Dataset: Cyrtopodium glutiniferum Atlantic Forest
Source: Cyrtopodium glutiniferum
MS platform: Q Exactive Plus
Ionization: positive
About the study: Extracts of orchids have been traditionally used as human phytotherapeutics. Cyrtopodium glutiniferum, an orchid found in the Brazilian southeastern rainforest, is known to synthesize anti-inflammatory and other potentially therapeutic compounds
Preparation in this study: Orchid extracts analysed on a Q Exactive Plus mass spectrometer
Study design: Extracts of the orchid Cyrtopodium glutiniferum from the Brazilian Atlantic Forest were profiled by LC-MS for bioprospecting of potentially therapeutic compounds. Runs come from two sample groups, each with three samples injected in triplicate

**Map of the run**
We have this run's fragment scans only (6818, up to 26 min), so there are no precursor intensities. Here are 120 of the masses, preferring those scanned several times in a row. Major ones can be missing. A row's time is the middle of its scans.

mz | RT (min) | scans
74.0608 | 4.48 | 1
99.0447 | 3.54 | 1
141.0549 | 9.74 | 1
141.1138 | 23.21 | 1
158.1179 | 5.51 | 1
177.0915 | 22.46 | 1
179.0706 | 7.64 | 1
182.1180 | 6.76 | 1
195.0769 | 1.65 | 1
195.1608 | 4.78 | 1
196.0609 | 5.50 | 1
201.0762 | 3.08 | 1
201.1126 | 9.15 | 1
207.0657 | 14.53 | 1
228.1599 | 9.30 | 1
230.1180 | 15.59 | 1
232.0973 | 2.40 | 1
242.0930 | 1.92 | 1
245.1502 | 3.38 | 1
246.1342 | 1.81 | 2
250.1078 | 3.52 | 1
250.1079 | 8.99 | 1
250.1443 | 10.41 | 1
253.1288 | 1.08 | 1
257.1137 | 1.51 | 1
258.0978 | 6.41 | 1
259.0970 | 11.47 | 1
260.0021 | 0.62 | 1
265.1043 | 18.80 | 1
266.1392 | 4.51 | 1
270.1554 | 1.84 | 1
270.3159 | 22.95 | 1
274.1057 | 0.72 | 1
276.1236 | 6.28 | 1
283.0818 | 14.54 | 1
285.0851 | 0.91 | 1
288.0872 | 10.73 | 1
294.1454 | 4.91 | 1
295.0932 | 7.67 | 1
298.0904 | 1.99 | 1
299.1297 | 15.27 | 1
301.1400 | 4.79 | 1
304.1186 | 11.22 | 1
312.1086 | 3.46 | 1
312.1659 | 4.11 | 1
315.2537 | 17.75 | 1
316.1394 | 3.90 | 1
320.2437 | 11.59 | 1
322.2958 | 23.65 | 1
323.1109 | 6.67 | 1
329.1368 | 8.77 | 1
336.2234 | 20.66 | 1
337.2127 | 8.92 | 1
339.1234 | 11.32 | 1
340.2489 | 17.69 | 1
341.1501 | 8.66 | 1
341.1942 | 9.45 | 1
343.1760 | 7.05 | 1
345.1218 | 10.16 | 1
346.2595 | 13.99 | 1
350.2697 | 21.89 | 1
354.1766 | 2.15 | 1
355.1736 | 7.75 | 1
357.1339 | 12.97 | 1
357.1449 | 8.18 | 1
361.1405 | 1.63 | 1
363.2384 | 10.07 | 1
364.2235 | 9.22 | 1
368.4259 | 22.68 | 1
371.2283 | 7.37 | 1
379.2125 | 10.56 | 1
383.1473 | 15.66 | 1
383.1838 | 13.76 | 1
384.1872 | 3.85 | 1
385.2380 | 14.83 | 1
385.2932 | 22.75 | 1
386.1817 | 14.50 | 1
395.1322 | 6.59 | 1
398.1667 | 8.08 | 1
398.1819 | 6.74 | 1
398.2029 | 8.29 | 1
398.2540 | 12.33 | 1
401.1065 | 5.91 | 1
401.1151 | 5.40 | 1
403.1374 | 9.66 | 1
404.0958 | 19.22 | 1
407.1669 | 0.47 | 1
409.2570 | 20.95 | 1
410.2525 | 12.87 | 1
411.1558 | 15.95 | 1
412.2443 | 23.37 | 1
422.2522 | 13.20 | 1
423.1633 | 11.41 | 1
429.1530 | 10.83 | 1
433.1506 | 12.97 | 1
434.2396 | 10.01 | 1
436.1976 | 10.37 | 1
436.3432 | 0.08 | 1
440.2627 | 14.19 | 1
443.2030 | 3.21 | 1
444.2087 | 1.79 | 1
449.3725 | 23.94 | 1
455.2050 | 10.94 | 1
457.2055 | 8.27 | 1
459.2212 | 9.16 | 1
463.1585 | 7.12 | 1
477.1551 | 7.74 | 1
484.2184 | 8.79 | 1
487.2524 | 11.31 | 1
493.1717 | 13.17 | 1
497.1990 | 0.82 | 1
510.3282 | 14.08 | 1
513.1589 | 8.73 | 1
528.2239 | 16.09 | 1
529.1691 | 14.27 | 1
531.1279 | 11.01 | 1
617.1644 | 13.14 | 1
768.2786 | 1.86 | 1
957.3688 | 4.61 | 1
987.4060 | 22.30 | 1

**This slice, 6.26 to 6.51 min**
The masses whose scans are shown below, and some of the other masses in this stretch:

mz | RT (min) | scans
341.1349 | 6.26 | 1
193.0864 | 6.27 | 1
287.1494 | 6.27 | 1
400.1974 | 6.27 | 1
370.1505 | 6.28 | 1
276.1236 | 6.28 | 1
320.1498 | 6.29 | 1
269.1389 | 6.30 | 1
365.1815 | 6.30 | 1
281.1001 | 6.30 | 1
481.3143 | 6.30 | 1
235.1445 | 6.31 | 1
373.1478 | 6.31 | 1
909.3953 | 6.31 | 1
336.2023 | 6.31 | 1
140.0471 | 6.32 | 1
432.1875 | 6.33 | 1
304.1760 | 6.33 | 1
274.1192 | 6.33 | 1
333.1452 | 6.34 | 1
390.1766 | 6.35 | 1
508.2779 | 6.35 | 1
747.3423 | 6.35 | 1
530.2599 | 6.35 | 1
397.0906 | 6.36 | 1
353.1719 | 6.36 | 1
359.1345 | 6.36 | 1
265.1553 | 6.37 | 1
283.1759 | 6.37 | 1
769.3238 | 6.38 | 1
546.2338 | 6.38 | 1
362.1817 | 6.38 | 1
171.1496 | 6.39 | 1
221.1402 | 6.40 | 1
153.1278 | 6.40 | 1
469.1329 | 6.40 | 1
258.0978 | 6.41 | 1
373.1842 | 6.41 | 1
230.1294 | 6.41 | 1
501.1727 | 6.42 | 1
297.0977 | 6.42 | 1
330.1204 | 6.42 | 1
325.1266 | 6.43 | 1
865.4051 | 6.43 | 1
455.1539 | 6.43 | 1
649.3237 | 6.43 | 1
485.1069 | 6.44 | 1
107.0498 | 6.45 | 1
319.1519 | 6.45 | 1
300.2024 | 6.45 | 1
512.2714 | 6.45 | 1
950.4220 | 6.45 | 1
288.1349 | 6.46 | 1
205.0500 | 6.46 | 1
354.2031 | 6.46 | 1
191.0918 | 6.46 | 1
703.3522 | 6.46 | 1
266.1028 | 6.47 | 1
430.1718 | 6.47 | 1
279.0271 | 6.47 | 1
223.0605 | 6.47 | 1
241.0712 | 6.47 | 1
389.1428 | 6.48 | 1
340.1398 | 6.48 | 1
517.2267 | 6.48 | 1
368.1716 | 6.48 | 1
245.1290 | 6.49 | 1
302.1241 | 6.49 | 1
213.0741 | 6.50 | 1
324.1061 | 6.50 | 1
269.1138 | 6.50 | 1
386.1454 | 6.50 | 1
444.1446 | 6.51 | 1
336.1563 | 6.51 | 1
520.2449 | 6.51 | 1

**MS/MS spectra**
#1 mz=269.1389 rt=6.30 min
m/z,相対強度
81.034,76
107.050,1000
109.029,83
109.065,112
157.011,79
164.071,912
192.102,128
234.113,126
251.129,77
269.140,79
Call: Best ion formula, uncertain: C14H21O5+. Much of the strong signal is not assigned to this ion.

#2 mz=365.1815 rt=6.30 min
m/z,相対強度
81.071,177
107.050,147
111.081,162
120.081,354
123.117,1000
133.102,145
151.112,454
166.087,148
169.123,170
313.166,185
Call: Fragments with one fitting formula: 169.123 C10H17O2+, 151.112 C10H15O+, 133.102 C10H13+, 123.117 C9H15+, 120.081 C8H10N+, 111.081 C7H11O+, 107.050 C7H7O+, 81.071 C6H9+. Commonly read as 120.081 (phenylalanine immonium), though other structures fit.

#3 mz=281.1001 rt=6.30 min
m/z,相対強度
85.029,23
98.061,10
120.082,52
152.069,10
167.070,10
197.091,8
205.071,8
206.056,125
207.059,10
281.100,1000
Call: Fragments with one fitting formula: 120.082 C8H10N+, 98.061 C5H8NO+, 85.029 C4H5O2+. Commonly read as 120.082 (phenylalanine immonium), though other structures fit.

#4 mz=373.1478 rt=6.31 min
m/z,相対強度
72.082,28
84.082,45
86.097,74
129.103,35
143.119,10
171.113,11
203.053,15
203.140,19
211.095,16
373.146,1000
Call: Formula candidates: C13H21N6O7+, score 0.13. Losses from the precursor: C6H10O5 to 211.095. Fragments with one fitting formula: 171.113 C8H15N2O2+, 143.119 C7H15N2O+, 129.103 C6H13N2O+, 86.097 C5H12N+, 84.082 C5H10N+, 72.082 C4H10N+. Commonly read as 86.097 (leucine or isoleucine immonium), 84.082 (lysine or pipecolate immonium), though other structures fit.

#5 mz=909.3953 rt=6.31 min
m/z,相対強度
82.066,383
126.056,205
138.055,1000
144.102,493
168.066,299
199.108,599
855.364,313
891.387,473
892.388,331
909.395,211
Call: Losses from the precursor: H2O to 891.387. Fragments with one fitting formula: 168.066 C8H10NO3+, 144.102 C7H14NO2+, 138.055 C7H8NO2+, 126.056 C6H8NO2+, 82.066 C5H8N+.

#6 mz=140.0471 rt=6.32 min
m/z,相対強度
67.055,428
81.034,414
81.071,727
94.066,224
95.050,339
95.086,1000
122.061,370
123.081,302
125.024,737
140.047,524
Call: Fragments with one fitting formula: 125.024 C6H5O3+, 95.050 C6H7O+, 81.034 C5H5O+.

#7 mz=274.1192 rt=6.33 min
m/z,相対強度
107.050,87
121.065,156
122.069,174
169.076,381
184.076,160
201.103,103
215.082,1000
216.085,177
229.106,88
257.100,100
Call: Best ion formula, uncertain: C14H16N3O3+. Another ion of the same compound would help confirm this.
Assigned peaks:
107.050 C7H7O+ (loss of C7H9N3O2)
121.065 C8H9O+ (loss of C6H7N3O2)
169.076 C11H9N2+ (loss of C3H7NO3)
184.076 C12H10NO+ (loss of C2H6N2O2)
201.103 C12H13N2O+ (loss of C2H3NO2)
215.082 C12H11N2O2+ (loss of C2H5NO)

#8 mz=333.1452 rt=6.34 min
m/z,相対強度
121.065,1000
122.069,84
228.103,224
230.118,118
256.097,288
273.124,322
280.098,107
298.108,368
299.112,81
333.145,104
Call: Best ion formula, uncertain: C17H21N2O5+.
Assigned peaks:
121.065 C8H9O+
228.103 C14H14NO2+ (loss of C3H7NO3)
230.118 C14H16NO2+ (loss of C3H5NO3)
256.097 C15H14NO3+ (loss of C2H7NO2)
273.124 C15H17N2O3+ (loss of C2H4O2)
280.098 C17H14NO3+ (loss of 2 H2O + NH3)
333.145 C17H21N2O5+ (precursor)

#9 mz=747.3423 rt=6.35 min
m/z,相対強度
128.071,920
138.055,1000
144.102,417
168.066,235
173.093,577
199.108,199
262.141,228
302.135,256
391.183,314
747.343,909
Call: C31H51N6O15+; most likely C31H50N6O15 as [M+H]+. No structure assigned.
Assigned peaks:
128.071 C6H10NO2+
138.055 C7H8NO2+
144.102 C7H14NO2+
168.066 C8H10NO3+
173.093 C7H13N2O3+
199.108 C9H15N2O3+
262.141 C10H20N3O5+
302.135 C12H20N3O6+
747.343 C31H51N6O15+ (precursor)

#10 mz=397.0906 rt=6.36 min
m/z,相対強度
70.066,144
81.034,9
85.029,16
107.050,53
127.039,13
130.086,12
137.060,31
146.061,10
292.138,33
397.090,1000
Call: Fragments with one fitting formula: 146.061 C9H8NO+, 127.039 C6H7O3+, 107.050 C7H7O+, 85.029 C4H5O2+, 81.034 C5H5O+.

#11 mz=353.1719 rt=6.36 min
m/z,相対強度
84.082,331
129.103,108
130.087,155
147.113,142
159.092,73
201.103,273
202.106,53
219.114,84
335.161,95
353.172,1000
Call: C17H25N2O6+; most likely C17H24N2O6 as [M+H]+. No structure assigned. This scan alone may not settle the call.
Assigned peaks:
84.082 C5H10N+
129.103 C6H13N2O+
130.087 C6H12NO2+
147.113 C6H15N2O2+
159.092 C10H11N2+ (loss of C7H14O6)
201.103 C12H13N2O+ (loss of C5H12O5)
219.114 C12H15N2O2+ (loss of C5H10O4)
353.172 C17H25N2O6+ (precursor)

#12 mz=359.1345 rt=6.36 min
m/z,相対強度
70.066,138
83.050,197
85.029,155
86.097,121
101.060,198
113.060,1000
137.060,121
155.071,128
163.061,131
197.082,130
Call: Losses from the precursor: C6H10O5 to 197.082. Fragments with one fitting formula: 163.061 C6H11O5+, 155.071 C8H11O3+, 113.060 C6H9O2+, 101.060 C5H9O2+, 86.097 C5H12N+, 85.029 C4H5O2+, 83.050 C5H7O+, 70.066 C4H8N+.

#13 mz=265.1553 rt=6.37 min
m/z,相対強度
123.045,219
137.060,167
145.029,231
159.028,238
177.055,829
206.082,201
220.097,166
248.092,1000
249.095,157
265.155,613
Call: The ion is C14H21N2O3+. Likely class: Cinnamic acids and derivatives.
Assigned peaks:
123.045 C7H7O2+ (loss of C7H14N2O)
137.060 C8H9O2+ (loss of C6H12N2O)
145.029 C9H5O2+
177.055 C10H9O3+ (loss of C4H12N2)
206.082 C11H12NO3+ (loss of C3H9N)
220.097 C12H14NO3+ (loss of C2H7N)
265.155 C14H21N2O3+ (precursor)

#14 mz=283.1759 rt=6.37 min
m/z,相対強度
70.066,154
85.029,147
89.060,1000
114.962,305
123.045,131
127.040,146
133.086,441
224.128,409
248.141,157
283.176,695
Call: Fragments with one fitting formula: 133.086 C6H13O3+, 89.060 C4H9O2+, 70.066 C4H8N+. Commonly read as 133.086 (polyethylene glycol unit), 89.060 (polyethylene glycol unit), 70.066 (proline immonium), though other structures fit.

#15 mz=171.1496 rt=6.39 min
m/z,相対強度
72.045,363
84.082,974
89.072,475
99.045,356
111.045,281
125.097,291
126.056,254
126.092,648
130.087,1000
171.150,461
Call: C9H19N2O+; most likely C9H18N2O as [M+H]+. No structure assigned.
Assigned peaks:
72.045 C3H6NO+ (loss of C6H13N)
84.082 C5H10N+ (loss of C4H9NO)
89.072 C3H9N2O+ (loss of C6H10)
125.097 C8H13O+ (loss of CH6N2)
126.092 C7H12NO+ (loss of C2H7N)
171.150 C9H19N2O+ (precursor)

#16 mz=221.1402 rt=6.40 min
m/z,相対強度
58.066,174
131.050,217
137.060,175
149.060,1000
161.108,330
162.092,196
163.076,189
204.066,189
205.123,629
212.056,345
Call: Fragments with one fitting formula: 162.092 C10H12NO+, 161.108 C10H13N2+.

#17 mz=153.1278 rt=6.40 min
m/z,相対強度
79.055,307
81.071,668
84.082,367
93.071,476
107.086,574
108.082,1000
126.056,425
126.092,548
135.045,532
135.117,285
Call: Losses from the precursor: H2O to 135.117, C2H6O to 107.086. Fragments with one fitting formula: 135.117 C10H15+, 108.082 C7H10N+, 107.086 C8H11+, 93.071 C7H9+, 84.082 C5H10N+, 81.071 C6H9+, 79.055 C6H7+. Commonly read as 84.082 (lysine or pipecolate immonium), though other structures fit.

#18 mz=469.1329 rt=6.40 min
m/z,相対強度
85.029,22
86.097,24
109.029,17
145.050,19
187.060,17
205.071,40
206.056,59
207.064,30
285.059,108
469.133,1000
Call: Fragments with one fitting formula: 109.029 C6H5O2+, 86.097 C5H12N+, 85.029 C4H5O2+. Commonly read as 86.097 (leucine or isoleucine immonium), though other structures fit.

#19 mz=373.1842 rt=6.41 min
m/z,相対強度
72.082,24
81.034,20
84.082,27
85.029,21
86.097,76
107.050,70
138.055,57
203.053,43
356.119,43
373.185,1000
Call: Fragments with one fitting formula: 138.055 C7H8NO2+, 107.050 C7H7O+, 86.097 C5H12N+, 85.029 C4H5O2+, 84.082 C5H10N+, 81.034 C5H5O+, 72.082 C4H10N+. Commonly read as 86.097 (leucine or isoleucine immonium), 84.082 (lysine or pipecolate immonium), though other structures fit.

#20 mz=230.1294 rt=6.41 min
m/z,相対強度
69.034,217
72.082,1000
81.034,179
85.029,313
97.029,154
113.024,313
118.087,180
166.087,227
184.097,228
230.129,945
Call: Fragments with one fitting formula: 81.034 C5H5O+.

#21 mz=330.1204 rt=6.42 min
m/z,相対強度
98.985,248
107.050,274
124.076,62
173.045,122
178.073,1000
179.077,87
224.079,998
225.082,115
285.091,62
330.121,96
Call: Fragments with one fitting formula: 173.045 C7H9O5+, 124.076 C7H10NO+, 107.050 C7H7O+.

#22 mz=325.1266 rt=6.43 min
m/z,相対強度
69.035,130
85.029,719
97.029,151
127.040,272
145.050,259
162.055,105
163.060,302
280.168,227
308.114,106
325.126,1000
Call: Fragments with one fitting formula: 145.050 C6H9O4+, 127.040 C6H7O3+, 97.029 C5H5O2+, 85.029 C4H5O2+.

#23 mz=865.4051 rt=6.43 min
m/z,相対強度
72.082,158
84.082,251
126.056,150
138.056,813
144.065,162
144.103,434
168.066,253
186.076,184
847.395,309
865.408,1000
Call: Fragments with one fitting formula: 144.103 C7H14NO2+, 138.056 C7H8NO2+, 126.056 C6H8NO2+, 84.082 C5H10N+. Commonly read as 84.082 (lysine or pipecolate immonium), though other structures fit.

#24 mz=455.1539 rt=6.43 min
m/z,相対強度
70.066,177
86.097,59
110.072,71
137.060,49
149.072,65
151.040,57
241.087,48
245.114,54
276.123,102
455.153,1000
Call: Fragments with one fitting formula: 137.060 C8H9O2+, 110.072 C5H8N3+, 86.097 C5H12N+. Commonly read as 110.072 (histidine immonium), 86.097 (leucine or isoleucine immonium), though other structures fit.

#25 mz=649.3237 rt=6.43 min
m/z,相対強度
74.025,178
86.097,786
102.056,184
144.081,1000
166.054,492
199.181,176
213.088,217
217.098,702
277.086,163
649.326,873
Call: Fragments with one fitting formula: 144.081 C10H10N+, 102.056 C4H8NO2+, 86.097 C5H12N+. Commonly read as 86.097 (leucine or isoleucine immonium), though other structures fit.

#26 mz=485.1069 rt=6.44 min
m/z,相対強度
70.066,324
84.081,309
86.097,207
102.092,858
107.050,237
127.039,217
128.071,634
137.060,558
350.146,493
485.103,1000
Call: Fragments with one fitting formula: 128.071 C6H10NO2+, 127.039 C6H7O3+, 107.050 C7H7O+, 102.092 C5H12NO+, 86.097 C5H12N+, 84.081 C5H10N+, 70.066 C4H8N+. Commonly read as 86.097 (leucine or isoleucine immonium), 84.081 (lysine or pipecolate immonium), 70.066 (proline immonium), though other structures fit.

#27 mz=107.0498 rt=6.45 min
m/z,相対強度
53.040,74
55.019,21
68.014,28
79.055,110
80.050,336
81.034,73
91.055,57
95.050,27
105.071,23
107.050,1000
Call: The ion is C7H7O+.

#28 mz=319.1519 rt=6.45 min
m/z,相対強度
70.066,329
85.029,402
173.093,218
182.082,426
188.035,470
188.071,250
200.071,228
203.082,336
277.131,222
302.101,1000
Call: Best ion formula, uncertain: C13H23N2O7+. This scan alone may not settle the call.
Assigned peaks:
70.066 C4H8N+
85.029 C4H5O2+
173.093 C7H13N2O3+ (loss of C6H10O4)
182.082 C9H12NO3+ (loss of C4H11NO4)
188.035 C10H6NO3+
188.071 C11H10NO2+
200.071 C12H10NO2+
203.082 C11H11N2O2+

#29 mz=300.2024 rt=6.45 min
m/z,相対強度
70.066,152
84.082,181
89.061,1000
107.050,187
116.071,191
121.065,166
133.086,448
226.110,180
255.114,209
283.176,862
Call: [M+NH4]+ of C12H26O7, probably Hexaethylene glycol, OCCOCCOCCOCCOCCOCCO.
Assigned peaks:
89.061 C4H9O2+ (piece *CCOCCO)
107.050 C7H7O+
121.065 C8H9O+
133.086 C6H13O3+ (piece *CCOCCOCCO)
283.176 C12H27O7+ (loss of NH3)
Structure candidates for C12H26O7 [M+NH4]+, most likely first:
Hexaethylene glycol, OCCOCCOCCOCCOCCOCCO (77%)
not listed (23%)

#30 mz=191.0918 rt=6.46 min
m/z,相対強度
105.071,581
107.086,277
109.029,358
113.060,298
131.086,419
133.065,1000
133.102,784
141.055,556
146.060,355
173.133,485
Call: C8H15O5+; most likely C8H14O5 as [M+H]+. No structure assigned. Much of the strong signal is not assigned to this ion.

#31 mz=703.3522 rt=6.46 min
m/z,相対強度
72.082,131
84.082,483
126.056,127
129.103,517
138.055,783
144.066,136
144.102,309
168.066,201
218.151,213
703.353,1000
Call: Best ion formula, uncertain: C30H51N6O13+.
Assigned peaks:
72.082 C4H10N+
84.082 C5H10N+
126.056 C6H8NO2+
129.103 C6H13N2O+
138.055 C7H8NO2+
144.066 C6H10NO3+
144.102 C7H14NO2+
168.066 C8H10NO3+
218.151 C9H20N3O3+
703.353 C30H51N6O13+ (precursor)

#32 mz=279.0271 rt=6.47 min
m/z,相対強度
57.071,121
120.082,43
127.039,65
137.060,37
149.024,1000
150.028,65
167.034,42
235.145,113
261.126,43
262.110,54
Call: C11H12KO6+; most likely C11H12O6 as [M+K]+. No structure assigned.
Assigned peaks:
57.071 C4H9+
127.039 C6H7O3+ (loss of C5H5KO3)
149.024 C8H5O3+ (loss of C3H7KO3)
167.034 C8H7O4+ (loss of C3H5KO2)
Structure candidates for C11H12O6 [M+K]+, most likely first:
2-(1,3-dihydroxypropan-2-yloxycarbonyl)benzoic acid, O=C(O)c1ccccc1C(=O)OC(CO)CO (14%)
2-(2,3-dihydroxypropoxycarbonyl)benzoic acid, O=C(O)c1ccccc1C(=O)OCC(O)CO (5%)
4-(2,3-dihydroxypropoxycarbonyl)benzoic acid, O=C(O)c1ccc(C(=O)OCC(O)CO)cc1 (4%)
not listed (77%)

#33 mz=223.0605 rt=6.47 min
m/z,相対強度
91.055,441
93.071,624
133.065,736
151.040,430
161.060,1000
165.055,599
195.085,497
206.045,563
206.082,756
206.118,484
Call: C11H11O5+; most likely C11H10O5 as [M+H]+. No structure assigned.
Assigned peaks:
91.055 C7H7+ (loss of C4H4O5)
93.071 C7H9+ (loss of C4H2O5)
133.065 C9H9O+ (loss of C2H2O4)
151.040 C8H7O3+ (loss of C3H4O2)
161.060 C10H9O2+ (loss of CH2O3)
165.055 C9H9O3+ (loss of C2H2O2)

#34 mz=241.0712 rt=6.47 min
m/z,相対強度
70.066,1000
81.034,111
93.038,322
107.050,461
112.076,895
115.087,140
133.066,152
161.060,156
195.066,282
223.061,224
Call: Elutes with scan 32, and the two masses fit one molecule, C11H12O6, as [M+K]+ there and [M+H]+ here. From this scan alone: Losses from the precursor: H2O to 223.061, CH2O2 to 195.066. Fragments with one fitting formula: 107.050 C7H7O+, 81.034 C5H5O+.

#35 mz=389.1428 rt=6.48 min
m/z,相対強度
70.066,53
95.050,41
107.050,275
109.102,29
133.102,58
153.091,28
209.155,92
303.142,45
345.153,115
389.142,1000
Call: Losses from the precursor: CO2 to 345.153, C3H2O3 to 303.142. Fragments with one fitting formula: 133.102 C10H13+, 109.102 C8H13+, 107.050 C7H7O+, 95.050 C6H7O+.

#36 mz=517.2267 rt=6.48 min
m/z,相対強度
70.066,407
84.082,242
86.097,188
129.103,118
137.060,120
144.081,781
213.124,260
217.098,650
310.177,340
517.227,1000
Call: Fragments with one fitting formula: 144.081 C10H10N+, 137.060 C8H9O2+, 129.103 C6H13N2O+, 86.097 C5H12N+, 84.082 C5H10N+. Commonly read as 86.097 (leucine or isoleucine immonium), 84.082 (lysine or pipecolate immonium), though other structures fit.

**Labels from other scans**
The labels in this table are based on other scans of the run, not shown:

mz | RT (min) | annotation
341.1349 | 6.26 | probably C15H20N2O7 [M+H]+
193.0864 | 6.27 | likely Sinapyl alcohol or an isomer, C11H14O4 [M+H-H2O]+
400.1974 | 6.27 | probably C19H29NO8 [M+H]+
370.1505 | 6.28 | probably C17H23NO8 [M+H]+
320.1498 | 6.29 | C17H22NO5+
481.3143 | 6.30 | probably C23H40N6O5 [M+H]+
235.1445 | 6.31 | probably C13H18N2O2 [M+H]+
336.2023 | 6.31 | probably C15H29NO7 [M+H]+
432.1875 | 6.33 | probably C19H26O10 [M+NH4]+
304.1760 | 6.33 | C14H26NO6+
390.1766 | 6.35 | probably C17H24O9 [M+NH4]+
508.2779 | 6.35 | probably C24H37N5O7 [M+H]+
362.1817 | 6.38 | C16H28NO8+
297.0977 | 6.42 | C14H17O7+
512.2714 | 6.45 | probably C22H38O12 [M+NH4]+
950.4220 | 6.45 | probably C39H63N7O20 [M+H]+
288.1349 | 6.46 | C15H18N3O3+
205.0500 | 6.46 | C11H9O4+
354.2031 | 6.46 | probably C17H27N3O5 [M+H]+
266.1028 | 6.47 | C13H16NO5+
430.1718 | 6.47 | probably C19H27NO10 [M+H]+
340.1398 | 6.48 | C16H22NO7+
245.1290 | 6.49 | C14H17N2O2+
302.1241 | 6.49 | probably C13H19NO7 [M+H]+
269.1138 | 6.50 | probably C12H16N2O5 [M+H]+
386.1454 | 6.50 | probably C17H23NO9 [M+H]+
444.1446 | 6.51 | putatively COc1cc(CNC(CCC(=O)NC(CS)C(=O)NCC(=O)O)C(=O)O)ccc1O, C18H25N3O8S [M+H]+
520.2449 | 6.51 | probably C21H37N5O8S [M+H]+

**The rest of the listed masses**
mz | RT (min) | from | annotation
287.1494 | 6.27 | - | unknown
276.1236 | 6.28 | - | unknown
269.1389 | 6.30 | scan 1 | tentatively C14H21O5+ (the spectrum may be mixed)
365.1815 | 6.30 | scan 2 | unknown
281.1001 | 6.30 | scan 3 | unknown
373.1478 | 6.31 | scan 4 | unknown
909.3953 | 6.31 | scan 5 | unknown
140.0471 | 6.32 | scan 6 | unknown
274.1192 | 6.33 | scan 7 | tentatively C14H16N3O3+
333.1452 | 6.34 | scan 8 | tentatively C17H21N2O5+
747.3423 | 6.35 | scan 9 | probably C31H50N6O15 [M+H]+
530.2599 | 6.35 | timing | probably [M+Na]+ of the molecule that gives 508.2779 (C24H37N5O7)
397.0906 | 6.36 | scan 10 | unknown
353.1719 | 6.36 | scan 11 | probably C17H24N2O6 [M+H]+
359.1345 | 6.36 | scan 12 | unknown
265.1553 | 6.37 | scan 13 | C14H21N2O3+
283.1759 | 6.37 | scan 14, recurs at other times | unknown (perhaps background, or a peak's tail)
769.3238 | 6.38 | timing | probably [M+Na]+ of the molecule that gives 747.3423 (C31H50N6O15)
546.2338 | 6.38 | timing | probably [M+K]+ of the molecule that gives 508.2779 (C24H37N5O7)
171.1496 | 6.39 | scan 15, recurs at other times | probably C9H18N2O [M+H]+ (perhaps background, or a peak's tail)
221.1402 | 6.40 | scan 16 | unknown
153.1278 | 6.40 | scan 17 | unknown
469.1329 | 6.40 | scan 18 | unknown
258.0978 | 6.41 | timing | probably [M+NH4]+ of the molecule that gives 279.0271 (C11H12O6)
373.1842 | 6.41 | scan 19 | unknown
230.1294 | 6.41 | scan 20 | unknown
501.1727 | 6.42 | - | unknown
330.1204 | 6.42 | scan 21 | unknown
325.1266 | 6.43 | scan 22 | unknown
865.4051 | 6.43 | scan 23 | unknown
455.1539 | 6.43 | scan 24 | unknown
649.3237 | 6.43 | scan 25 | unknown
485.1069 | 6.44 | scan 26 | unknown
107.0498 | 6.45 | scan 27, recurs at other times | probably C7H7O+ (perhaps background, or a peak's tail)
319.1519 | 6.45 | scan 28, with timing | probably [M+NH4]+ of the molecule that gives 302.1241 (C13H19NO7)
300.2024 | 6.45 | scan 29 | likely Hexaethylene glycol, C12H26O7 [M+NH4]+, usually a lab contaminant
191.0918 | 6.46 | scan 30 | probably C8H14O5 [M+H]+ (the spectrum may be mixed)
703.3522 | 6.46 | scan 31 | tentatively C30H51N6O13+
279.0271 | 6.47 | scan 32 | probably C11H12O6 [M+K]+
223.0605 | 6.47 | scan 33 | probably C11H10O5 [M+H]+
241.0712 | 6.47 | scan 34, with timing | probably [M+H]+ of the molecule that gives 279.0271 (C11H12O6)
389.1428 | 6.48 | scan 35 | unknown
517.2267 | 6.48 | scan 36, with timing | probably [M+Na]+ of the molecule that gives 512.2714 (C22H38O12)
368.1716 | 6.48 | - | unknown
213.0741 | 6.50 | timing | probably [M+Na]+ of the molecule that gives 191.0918 (C8H14O5)
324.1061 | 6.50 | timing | probably [M+Na]+ of the molecule that gives 302.1241 (C13H19NO7)
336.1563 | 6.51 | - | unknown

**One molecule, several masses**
- At 6.35 min, 3 masses probably come from one molecule, C24H37N5O7: 508.2779 [M+H]+, 530.2599 [M+Na]+ and 546.2338 [M+K]+.
- At 6.35 min, 2 masses probably come from one molecule, C31H50N6O15: 747.3423 [M+H]+ and 769.3238 [M+Na]+.
- At 6.45 min, 2 masses probably come from one molecule, C22H38O12: 512.2714 [M+NH4]+ and 517.2267 [M+Na]+.
- At 6.46 min, 2 masses probably come from one molecule, C8H14O5: 191.0918 [M+H]+ and 213.0741 [M+Na]+.
- At 6.47 min, 3 masses probably come from one molecule, C11H12O6: 279.0271 [M+K]+, 241.0712 [M+H]+ and 258.0978 [M+NH4]+.
- At 6.49 min, 3 masses probably come from one molecule, C13H19NO7: 302.1241 [M+H]+, 324.1061 [M+Na]+ and 319.1519 [M+NH4]+.